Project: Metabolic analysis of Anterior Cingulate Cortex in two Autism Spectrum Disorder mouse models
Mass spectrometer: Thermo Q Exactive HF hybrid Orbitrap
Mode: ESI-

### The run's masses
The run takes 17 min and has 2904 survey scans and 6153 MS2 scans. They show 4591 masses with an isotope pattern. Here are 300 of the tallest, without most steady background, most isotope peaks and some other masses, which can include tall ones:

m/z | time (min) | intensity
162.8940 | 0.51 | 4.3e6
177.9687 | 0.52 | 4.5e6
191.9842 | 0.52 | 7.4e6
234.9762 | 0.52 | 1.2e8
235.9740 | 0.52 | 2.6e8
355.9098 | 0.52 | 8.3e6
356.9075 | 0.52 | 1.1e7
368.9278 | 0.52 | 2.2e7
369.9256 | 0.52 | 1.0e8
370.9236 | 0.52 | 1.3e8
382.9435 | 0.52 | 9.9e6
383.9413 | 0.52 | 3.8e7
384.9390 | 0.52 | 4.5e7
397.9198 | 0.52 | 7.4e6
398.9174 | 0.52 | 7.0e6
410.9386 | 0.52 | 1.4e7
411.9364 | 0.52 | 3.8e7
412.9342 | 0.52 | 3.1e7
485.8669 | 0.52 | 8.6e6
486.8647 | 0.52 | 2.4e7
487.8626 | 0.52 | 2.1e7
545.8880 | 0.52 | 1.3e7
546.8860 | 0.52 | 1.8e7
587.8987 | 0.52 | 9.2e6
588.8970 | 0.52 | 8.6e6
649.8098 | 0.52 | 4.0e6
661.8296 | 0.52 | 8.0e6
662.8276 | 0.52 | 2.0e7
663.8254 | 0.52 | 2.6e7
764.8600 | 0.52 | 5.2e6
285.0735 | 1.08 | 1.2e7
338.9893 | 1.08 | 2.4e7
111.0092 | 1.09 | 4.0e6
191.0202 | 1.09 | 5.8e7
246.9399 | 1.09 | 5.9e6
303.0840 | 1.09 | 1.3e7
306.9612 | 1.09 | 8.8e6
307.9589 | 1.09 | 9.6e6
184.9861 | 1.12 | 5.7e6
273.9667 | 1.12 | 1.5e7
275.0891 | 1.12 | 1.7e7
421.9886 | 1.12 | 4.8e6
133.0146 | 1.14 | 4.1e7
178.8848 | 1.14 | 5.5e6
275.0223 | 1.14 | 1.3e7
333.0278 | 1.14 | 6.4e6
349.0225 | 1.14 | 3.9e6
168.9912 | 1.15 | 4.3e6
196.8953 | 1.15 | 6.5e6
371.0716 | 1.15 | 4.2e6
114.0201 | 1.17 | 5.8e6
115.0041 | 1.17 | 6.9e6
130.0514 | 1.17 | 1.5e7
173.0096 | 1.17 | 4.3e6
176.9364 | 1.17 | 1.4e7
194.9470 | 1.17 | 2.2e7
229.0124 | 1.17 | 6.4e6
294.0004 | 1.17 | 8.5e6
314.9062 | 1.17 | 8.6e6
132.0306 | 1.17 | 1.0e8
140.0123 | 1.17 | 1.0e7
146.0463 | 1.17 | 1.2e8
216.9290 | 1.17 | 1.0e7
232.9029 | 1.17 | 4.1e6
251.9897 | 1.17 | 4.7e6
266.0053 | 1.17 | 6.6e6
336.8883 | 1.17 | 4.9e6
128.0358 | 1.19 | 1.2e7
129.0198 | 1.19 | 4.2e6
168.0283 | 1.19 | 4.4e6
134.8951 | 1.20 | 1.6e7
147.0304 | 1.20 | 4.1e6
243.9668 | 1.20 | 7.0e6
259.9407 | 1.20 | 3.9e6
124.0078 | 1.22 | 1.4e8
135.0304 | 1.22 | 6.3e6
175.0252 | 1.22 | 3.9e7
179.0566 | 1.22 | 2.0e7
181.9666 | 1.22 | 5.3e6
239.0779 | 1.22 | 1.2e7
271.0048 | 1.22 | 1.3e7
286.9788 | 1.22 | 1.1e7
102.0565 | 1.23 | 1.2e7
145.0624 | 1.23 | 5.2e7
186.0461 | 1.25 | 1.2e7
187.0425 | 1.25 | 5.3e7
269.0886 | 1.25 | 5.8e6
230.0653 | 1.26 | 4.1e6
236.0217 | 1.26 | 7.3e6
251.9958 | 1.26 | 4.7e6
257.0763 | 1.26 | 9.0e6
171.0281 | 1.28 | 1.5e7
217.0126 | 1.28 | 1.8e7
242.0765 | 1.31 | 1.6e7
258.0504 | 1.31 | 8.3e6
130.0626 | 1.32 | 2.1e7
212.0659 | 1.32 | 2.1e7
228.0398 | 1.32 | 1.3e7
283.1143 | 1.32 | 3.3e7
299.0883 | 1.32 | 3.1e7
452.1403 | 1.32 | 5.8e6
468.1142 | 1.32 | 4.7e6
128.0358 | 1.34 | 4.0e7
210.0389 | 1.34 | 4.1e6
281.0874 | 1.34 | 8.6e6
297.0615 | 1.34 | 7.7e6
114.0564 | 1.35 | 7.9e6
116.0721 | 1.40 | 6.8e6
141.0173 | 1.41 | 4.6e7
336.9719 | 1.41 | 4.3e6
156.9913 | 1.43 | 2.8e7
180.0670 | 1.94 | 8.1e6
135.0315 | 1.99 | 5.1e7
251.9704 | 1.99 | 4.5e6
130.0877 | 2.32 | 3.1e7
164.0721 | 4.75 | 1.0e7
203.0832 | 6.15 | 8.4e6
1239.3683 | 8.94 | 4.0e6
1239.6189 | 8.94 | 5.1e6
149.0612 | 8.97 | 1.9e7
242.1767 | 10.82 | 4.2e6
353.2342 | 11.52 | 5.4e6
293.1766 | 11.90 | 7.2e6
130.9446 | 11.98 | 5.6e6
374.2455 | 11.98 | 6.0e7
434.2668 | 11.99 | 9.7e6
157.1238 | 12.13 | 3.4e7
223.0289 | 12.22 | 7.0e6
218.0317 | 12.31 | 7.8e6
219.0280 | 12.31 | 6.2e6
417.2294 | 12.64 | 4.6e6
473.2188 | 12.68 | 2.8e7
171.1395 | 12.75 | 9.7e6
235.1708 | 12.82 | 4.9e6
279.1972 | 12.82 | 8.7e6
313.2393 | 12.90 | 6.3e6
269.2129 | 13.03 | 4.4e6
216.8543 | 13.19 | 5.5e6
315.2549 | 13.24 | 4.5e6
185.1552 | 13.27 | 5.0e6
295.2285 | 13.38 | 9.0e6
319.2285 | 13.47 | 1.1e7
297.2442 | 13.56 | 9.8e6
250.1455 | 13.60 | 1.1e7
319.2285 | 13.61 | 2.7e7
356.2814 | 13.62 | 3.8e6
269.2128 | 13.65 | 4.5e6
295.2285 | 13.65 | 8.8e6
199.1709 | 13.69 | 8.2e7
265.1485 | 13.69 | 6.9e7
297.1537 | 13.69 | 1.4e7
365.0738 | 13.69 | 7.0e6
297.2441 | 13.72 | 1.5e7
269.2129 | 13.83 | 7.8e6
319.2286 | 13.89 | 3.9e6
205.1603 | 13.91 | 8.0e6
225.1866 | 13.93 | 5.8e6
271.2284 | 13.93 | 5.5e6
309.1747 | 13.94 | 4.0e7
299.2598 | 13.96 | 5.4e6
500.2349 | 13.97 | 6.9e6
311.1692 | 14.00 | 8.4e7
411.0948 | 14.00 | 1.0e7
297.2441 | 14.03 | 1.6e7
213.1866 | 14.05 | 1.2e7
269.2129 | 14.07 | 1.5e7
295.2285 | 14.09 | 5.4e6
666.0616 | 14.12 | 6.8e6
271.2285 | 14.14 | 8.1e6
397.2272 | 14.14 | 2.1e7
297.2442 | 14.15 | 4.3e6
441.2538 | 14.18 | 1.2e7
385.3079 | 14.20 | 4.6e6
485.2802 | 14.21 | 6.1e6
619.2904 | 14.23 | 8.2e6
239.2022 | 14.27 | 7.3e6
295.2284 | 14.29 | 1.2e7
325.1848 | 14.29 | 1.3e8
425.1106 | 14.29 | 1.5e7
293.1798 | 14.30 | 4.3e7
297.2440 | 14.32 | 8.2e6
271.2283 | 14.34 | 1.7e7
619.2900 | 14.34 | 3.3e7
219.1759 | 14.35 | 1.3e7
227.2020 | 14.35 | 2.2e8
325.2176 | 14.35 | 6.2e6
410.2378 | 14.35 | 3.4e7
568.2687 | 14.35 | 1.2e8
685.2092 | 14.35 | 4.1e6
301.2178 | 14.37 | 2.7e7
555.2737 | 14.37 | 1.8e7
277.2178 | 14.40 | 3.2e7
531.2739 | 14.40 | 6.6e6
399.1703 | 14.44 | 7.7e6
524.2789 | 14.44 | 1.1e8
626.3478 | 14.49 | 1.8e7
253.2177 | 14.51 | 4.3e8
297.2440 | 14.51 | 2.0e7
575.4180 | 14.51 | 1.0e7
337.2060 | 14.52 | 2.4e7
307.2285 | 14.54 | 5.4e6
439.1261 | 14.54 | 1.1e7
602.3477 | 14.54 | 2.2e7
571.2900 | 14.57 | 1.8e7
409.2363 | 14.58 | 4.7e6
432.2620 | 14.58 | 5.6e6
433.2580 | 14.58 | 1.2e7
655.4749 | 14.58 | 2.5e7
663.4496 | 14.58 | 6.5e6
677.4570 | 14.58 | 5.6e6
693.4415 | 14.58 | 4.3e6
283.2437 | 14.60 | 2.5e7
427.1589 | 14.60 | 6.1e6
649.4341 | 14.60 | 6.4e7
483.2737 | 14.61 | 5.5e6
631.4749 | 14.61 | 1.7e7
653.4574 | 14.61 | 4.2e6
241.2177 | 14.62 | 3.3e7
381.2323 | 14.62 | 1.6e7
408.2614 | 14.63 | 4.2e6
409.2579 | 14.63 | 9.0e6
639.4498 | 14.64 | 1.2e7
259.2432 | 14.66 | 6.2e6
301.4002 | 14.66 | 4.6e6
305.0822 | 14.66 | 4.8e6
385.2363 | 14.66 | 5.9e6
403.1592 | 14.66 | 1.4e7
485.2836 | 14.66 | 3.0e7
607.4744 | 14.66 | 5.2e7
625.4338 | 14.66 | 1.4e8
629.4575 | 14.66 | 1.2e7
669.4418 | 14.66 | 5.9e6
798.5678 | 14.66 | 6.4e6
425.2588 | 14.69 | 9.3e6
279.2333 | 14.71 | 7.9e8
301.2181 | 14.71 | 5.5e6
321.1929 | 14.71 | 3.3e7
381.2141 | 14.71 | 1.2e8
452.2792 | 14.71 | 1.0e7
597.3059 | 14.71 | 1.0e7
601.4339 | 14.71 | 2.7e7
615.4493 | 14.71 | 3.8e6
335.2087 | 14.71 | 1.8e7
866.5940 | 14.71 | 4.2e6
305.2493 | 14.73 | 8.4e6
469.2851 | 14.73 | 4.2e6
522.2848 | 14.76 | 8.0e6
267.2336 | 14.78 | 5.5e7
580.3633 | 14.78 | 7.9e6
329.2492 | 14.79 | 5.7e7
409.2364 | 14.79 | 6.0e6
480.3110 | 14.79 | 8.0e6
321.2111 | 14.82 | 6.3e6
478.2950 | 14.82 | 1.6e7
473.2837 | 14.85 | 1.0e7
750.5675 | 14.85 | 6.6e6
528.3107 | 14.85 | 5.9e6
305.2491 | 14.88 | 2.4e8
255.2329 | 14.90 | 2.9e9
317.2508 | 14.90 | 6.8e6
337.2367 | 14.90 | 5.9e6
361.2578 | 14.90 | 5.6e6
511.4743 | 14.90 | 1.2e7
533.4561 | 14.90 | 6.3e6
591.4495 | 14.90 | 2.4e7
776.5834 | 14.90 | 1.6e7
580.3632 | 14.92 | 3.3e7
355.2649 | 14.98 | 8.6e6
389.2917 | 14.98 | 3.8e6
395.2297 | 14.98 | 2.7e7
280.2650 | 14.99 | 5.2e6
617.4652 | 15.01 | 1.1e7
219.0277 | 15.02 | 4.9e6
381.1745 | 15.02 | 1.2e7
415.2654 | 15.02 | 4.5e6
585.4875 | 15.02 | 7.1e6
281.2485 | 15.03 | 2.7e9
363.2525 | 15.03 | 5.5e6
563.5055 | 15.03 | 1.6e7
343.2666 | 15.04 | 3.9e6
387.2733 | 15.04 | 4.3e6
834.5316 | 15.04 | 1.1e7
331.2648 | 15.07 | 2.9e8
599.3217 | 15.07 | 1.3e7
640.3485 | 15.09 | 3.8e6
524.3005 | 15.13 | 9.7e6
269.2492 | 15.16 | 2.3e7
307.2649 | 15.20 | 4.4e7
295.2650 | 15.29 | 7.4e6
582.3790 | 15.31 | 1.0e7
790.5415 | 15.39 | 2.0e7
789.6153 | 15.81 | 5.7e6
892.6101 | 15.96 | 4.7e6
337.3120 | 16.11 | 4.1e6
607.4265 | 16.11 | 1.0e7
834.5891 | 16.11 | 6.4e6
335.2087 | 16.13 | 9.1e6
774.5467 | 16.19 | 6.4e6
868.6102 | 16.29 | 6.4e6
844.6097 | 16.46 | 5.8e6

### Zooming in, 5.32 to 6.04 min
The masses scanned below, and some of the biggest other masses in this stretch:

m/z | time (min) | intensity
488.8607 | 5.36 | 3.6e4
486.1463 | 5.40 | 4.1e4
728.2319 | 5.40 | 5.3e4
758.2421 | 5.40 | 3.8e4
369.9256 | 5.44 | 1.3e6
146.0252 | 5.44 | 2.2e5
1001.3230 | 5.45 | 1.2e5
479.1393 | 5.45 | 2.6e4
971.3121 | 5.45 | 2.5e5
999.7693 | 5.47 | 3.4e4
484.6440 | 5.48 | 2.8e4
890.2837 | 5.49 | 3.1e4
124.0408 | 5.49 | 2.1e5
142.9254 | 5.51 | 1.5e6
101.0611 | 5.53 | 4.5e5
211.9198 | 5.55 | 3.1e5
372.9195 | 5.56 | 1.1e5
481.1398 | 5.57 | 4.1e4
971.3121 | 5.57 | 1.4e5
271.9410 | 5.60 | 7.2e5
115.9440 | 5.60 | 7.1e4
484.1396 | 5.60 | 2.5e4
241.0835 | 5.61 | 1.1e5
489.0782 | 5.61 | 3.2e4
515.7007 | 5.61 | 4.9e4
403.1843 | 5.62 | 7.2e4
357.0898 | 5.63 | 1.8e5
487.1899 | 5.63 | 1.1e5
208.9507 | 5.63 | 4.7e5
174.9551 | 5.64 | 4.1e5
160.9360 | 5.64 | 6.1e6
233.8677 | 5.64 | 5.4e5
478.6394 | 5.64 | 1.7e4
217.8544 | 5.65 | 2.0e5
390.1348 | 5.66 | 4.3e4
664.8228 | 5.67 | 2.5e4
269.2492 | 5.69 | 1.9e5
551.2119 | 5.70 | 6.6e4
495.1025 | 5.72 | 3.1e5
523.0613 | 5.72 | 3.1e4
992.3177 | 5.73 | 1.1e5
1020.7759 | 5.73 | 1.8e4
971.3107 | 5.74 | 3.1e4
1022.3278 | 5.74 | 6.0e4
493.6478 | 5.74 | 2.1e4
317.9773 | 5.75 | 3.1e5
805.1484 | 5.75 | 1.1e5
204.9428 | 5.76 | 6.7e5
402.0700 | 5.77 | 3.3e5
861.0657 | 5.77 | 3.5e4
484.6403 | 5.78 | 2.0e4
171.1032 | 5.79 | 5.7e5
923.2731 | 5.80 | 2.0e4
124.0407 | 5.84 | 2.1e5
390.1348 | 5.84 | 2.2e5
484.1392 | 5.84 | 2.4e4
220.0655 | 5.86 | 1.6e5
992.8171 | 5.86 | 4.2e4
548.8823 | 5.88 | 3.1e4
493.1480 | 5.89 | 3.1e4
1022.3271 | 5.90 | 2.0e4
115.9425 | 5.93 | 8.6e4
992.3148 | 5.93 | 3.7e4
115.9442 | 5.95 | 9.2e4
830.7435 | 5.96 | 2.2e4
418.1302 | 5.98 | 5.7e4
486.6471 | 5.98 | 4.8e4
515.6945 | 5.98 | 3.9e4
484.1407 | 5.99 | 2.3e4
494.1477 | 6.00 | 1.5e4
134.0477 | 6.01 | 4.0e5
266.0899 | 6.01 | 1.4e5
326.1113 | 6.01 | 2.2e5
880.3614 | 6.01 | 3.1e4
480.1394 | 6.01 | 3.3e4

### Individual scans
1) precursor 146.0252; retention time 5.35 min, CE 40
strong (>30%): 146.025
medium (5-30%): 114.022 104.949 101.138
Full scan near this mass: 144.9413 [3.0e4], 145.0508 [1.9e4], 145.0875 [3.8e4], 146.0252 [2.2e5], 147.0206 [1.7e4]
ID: Ion C8H4NO2-, likely [M-H]- of C8H5NO2; structure open.

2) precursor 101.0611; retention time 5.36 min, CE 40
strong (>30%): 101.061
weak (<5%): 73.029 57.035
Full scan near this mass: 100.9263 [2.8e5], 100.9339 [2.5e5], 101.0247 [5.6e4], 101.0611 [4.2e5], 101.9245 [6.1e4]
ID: Ion C5H9O2-, likely [M-H]- of C5H10O2; structure open.
Structure candidates for C5H10O2 [M-H]-, most likely first: isovalerate, CC(C)CC(=O)O 0.08; 2-methylbutanoate, CCC(C)C(=O)O 0.08; Pivalic acid, CC(C)(C)C(=O)O 0.06; something else 0.78
Peaks: 57.035 = C3H5O- (C2H4O lost); 73.029 = C3H5O2- (C2H4 lost); 101.061 = C5H9O2- (precursor)

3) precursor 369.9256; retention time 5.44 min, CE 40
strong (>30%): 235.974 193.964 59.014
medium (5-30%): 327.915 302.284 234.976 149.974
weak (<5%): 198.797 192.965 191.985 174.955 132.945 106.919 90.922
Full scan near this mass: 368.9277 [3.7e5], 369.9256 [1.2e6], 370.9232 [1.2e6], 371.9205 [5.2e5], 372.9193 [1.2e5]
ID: Likely inorganic or metal-containing ion.

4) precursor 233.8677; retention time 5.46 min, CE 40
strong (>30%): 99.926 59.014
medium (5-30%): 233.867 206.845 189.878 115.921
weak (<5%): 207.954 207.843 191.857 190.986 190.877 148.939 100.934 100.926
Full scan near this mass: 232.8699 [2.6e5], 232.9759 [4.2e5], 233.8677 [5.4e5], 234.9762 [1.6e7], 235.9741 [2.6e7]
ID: Likely inorganic or metal-containing ion.

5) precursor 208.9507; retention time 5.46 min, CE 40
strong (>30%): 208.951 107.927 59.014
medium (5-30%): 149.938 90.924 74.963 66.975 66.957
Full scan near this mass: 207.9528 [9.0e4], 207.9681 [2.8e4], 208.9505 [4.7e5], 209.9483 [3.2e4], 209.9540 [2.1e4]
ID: Likely inorganic or metal-containing ion.

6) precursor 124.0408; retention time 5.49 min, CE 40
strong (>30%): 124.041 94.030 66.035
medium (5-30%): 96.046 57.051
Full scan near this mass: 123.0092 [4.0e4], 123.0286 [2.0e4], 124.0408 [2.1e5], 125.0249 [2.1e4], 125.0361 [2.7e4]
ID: Ion C6H6NO2-, likely [M-H]- of C6H7NO2; structure open. Likely class: Organooxygen compounds.
Structure candidates for C6H7NO2 [M-H]-, most likely first: 5-(hydroxymethyl)-1H-pyrrole-2-carbaldehyde, O=Cc1ccc(CO)[nH]1 0.24; 4-(hydroxymethyl)-1H-pyrrole-2-carbaldehyde, O=Cc1cc(CO)c[nH]1 0.13; 3-(hydroxymethyl)-1H-pyrrole-2-carbaldehyde, O=Cc1[nH]ccc1CO 0.09; something else 0.54
Peaks: 66.035 = C4H4N- (C2H2O2 lost); 94.030 = C5H4NO- (CH2O lost); 96.046 = C5H6NO- (CO lost); 124.041 = C6H6NO2- (precursor)

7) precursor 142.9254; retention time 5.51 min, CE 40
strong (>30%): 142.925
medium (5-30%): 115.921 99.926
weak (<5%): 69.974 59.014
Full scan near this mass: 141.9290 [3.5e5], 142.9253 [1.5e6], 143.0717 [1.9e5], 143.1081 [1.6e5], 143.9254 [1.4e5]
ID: Best ion formula, uncertain: C3BrN2-. A better scan would help confirm this.

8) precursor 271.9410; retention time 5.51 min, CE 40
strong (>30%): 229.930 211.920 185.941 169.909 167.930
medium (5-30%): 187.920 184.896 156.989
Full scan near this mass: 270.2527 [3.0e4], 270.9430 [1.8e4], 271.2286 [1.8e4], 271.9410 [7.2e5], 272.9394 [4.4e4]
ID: Likely inorganic or metal-containing ion.

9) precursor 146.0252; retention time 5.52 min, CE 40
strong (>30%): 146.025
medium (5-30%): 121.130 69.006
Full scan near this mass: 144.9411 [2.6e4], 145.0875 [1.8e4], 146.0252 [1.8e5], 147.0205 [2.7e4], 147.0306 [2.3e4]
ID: The ion is C8H4NO2-. A better scan would help confirm this.

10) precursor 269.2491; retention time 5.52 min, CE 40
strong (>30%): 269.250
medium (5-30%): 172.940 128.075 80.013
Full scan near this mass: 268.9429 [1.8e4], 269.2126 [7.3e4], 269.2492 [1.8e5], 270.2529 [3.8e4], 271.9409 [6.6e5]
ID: Best ion formula, uncertain: C17H33O2-.

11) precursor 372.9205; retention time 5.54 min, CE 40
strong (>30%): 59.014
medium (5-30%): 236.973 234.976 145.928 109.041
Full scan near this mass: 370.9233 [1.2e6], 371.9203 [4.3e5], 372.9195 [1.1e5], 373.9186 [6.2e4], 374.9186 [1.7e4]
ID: Formula: undetermined. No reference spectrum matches.

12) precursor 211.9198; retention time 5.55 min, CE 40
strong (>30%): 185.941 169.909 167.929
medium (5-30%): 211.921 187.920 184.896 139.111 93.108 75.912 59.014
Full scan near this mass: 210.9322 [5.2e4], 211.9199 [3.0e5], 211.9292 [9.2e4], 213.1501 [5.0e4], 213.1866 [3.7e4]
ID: Likely inorganic or metal-containing ion.

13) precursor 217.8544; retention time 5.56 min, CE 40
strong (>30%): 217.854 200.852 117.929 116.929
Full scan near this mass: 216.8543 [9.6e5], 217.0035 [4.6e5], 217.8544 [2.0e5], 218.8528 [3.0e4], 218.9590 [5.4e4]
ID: Likely inorganic or metal-containing ion.

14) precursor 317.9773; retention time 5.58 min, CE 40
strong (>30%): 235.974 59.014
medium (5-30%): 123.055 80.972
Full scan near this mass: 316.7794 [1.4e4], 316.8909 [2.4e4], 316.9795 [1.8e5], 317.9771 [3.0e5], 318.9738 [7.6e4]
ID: Probably not a sample metabolite as such: salt cluster ion, C6H11NO8PNaK-.

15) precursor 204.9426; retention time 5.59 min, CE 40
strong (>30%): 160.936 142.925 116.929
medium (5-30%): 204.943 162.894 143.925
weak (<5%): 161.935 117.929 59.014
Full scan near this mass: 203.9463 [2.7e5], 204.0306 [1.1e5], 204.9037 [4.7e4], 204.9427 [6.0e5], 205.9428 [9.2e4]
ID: Likely inorganic or metal-containing ion.

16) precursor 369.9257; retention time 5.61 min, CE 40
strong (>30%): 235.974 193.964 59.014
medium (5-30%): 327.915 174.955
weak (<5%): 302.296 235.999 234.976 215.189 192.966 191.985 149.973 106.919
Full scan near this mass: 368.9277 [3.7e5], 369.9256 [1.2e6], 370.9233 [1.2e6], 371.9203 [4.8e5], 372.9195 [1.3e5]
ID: Likely inorganic or metal-containing ion.

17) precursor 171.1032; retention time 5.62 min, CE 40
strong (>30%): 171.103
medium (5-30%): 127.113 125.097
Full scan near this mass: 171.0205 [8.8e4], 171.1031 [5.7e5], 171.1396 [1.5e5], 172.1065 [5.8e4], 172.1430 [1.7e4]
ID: The ion is C9H15O3-.
Peaks: 125.097 = C8H13O- (CH2O2 lost); 127.113 = C8H15O- (CO2 lost); 171.103 = C9H15O3- (precursor)

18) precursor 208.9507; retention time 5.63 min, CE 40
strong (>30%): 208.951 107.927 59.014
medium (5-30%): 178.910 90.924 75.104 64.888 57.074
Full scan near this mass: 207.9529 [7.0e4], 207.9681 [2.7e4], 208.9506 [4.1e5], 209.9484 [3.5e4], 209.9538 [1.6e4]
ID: Likely inorganic or metal-containing ion.

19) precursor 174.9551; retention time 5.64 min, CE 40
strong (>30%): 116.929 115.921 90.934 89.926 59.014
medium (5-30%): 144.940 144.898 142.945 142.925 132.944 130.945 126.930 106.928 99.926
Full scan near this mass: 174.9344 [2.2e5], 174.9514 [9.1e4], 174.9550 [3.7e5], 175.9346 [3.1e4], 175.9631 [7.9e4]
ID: Likely inorganic or metal-containing ion.

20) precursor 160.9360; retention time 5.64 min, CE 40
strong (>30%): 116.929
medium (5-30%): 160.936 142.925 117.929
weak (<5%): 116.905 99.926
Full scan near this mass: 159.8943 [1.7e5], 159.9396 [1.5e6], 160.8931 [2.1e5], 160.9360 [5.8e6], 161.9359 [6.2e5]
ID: Likely inorganic or metal-containing ion.

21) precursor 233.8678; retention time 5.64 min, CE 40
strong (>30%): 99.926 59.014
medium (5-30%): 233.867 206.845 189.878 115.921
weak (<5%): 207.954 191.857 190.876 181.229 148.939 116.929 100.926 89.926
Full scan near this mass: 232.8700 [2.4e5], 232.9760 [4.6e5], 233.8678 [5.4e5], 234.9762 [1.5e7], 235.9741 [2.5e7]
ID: Likely inorganic or metal-containing ion.

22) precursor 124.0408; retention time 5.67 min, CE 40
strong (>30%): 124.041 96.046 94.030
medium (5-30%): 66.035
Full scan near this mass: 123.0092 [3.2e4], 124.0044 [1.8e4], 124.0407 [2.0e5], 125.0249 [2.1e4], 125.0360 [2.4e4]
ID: Ion C6H6NO2-, likely [M-H]- of C6H7NO2; structure open.
Structure candidates for C6H7NO2 [M-H]-, most likely first: 5-(hydroxymethyl)-1H-pyrrole-2-carbaldehyde, O=Cc1ccc(CO)[nH]1 0.24; 4-(hydroxymethyl)-1H-pyrrole-2-carbaldehyde, O=Cc1cc(CO)c[nH]1 0.13; 3-(hydroxymethyl)-1H-pyrrole-2-carbaldehyde, O=Cc1[nH]ccc1CO 0.09; something else 0.54
Peaks: 66.035 = C4H4N- (C2H2O2 lost); 94.030 = C5H4NO- (CH2O lost); 96.046 = C5H6NO- (CO lost); 124.041 = C6H6NO2- (precursor)

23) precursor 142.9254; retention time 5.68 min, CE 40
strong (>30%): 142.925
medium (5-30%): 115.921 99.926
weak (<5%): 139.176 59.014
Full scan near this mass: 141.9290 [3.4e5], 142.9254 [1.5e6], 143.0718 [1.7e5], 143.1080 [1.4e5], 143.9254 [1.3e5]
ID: Best ion formula, uncertain: C3BrN2-. A better scan would help confirm this.

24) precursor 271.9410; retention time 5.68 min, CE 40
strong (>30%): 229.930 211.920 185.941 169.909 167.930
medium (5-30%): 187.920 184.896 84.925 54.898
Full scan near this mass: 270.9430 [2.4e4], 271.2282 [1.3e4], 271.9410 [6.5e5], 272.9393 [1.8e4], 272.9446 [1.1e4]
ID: Likely inorganic or metal-containing ion.

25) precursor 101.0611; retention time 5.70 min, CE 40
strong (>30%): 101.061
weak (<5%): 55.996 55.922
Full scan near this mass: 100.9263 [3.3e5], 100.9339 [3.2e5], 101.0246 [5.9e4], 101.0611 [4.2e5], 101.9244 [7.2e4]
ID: The ion is C5H9O2-. A better scan would help confirm this. The spectrum may be mixed.

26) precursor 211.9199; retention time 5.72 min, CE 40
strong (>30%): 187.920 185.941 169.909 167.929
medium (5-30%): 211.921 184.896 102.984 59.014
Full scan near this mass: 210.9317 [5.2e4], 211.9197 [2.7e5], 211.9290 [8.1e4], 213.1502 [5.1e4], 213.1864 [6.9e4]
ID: Likely inorganic or metal-containing ion.

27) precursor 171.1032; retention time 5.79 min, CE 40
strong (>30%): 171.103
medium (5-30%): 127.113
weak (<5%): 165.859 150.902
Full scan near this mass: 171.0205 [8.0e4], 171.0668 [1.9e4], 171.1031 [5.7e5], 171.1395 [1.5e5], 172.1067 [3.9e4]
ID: The ion is C9H15O3-.
Peaks: 127.113 = C8H15O- (CO2 lost); 171.103 = C9H15O3- (precursor)

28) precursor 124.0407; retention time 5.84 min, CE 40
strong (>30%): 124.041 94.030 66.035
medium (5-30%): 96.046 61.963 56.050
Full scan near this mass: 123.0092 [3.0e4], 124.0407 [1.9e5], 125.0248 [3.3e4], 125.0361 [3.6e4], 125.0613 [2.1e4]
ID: Ion C6H6NO2-, likely [M-H]- of C6H7NO2; structure open.
Structure candidates for C6H7NO2 [M-H]-, most likely first: 5-(hydroxymethyl)-1H-pyrrole-2-carbaldehyde, O=Cc1ccc(CO)[nH]1 0.10; 4-(hydroxymethyl)-1H-pyrrole-2-carbaldehyde, O=Cc1cc(CO)c[nH]1 0.10; 3-(hydroxymethyl)-1H-pyrrole-2-carbaldehyde, O=Cc1[nH]ccc1CO 0.06; something else 0.74
Peaks: 66.035 = C4H4N- (C2H2O2 lost); 94.030 = C5H4NO- (CH2O lost); 96.046 = C5H6NO- (CO lost); 124.041 = C6H6NO2- (precursor)

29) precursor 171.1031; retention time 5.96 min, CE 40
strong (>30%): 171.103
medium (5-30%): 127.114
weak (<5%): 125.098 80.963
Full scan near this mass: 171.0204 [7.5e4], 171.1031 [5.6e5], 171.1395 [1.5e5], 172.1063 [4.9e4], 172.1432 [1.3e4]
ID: The ion is C9H15O3-.
Peaks: 125.098 = C8H13O- (CH2O2 lost); 127.114 = C8H15O- (CO2 lost); 171.103 = C9H15O3- (precursor)

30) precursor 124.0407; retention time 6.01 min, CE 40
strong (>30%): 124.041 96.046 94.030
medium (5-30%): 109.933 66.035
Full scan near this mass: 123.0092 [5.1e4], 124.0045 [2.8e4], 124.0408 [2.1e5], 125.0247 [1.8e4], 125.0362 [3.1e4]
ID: Ion C6H6NO2-, likely [M-H]- of C6H7NO2; structure open.
Structure candidates for C6H7NO2 [M-H]-, most likely first: 5-(hydroxymethyl)-1H-pyrrole-2-carbaldehyde, O=Cc1ccc(CO)[nH]1 0.24; 4-(hydroxymethyl)-1H-pyrrole-2-carbaldehyde, O=Cc1cc(CO)c[nH]1 0.13; 3-(hydroxymethyl)-1H-pyrrole-2-carbaldehyde, O=Cc1[nH]ccc1CO 0.09; something else 0.54
Peaks: 66.035 = C4H4N- (C2H2O2 lost); 94.030 = C5H4NO- (CH2O lost); 96.046 = C5H6NO- (CO lost); 124.041 = C6H6NO2- (precursor)

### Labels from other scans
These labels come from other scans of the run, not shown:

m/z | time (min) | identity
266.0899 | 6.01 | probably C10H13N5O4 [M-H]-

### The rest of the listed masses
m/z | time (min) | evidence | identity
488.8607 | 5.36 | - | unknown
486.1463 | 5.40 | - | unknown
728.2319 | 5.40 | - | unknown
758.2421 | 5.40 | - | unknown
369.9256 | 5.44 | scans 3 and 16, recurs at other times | probably an inorganic or metal-containing ion (perhaps background, or a peak's tail)
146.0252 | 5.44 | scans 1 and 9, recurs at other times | probably C8H5NO2 [M-H]- (perhaps background, or a peak's tail)
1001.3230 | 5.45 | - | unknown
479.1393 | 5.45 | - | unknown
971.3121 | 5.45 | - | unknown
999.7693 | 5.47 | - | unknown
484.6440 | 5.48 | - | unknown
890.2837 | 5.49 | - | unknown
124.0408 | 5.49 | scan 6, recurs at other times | probably C6H7NO2 [M-H]- (perhaps background, or a peak's tail)
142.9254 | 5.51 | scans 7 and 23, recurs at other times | tentatively C3BrN2- (perhaps background, or a peak's tail)
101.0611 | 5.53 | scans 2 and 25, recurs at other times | probably C5H10O2 [M-H]- (perhaps background, or a peak's tail)
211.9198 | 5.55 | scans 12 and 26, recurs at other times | probably an inorganic or metal-containing ion (perhaps background, or a peak's tail)
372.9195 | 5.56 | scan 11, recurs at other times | unknown (perhaps background, or a peak's tail)
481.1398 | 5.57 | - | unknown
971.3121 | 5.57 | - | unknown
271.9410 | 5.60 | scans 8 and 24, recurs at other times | probably an inorganic or metal-containing ion (perhaps background, or a peak's tail)
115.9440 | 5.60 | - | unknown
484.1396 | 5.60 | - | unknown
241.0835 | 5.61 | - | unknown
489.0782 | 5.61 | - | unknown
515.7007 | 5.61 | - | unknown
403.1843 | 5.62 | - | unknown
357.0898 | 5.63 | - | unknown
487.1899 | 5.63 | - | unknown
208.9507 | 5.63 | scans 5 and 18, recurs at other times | probably an inorganic or metal-containing ion (perhaps background, or a peak's tail)
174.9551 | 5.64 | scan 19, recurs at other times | probably an inorganic or metal-containing ion (perhaps background, or a peak's tail)
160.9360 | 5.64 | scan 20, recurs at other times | probably an inorganic or metal-containing ion (perhaps background, or a peak's tail)
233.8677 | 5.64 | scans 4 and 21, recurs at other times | probably an inorganic or metal-containing ion (perhaps background, or a peak's tail)
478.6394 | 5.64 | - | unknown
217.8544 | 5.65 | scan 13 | probably an inorganic or metal-containing ion
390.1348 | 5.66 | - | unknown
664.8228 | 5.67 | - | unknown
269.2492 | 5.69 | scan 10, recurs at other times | tentatively C17H33O2- (perhaps background, or a peak's tail)
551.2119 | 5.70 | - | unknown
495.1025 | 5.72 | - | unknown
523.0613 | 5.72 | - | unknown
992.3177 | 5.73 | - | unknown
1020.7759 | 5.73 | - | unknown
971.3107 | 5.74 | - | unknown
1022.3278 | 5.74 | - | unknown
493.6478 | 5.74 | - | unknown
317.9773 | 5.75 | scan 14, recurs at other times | probably a salt cluster ion (perhaps background, or a peak's tail)
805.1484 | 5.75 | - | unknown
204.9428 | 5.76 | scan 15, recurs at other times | probably an inorganic or metal-containing ion (perhaps background, or a peak's tail)
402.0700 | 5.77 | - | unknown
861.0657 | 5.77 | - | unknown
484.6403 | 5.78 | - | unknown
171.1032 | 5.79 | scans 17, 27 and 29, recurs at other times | C9H15O3- (perhaps background, or a peak's tail)
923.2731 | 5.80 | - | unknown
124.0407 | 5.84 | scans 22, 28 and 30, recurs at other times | probably C6H7NO2 [M-H]- (perhaps background, or a peak's tail)
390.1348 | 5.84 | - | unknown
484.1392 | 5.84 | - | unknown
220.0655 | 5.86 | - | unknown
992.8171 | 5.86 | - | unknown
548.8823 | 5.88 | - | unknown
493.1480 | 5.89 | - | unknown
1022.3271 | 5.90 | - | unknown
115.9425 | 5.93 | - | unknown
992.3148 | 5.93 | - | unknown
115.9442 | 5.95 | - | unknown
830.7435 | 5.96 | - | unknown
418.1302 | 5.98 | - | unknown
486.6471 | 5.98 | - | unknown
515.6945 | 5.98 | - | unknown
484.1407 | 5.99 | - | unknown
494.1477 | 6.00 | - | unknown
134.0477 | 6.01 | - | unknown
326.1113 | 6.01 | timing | probably [M+CH3COO]- of the molecule that gives 266.0899 (C10H13N5O4)
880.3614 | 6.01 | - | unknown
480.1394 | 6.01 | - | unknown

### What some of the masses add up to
- At 6.01 min, 2 masses probably come from one molecule, C10H13N5O4: 266.0899 [M-H]- and 326.1113 [M+CH3COO]-.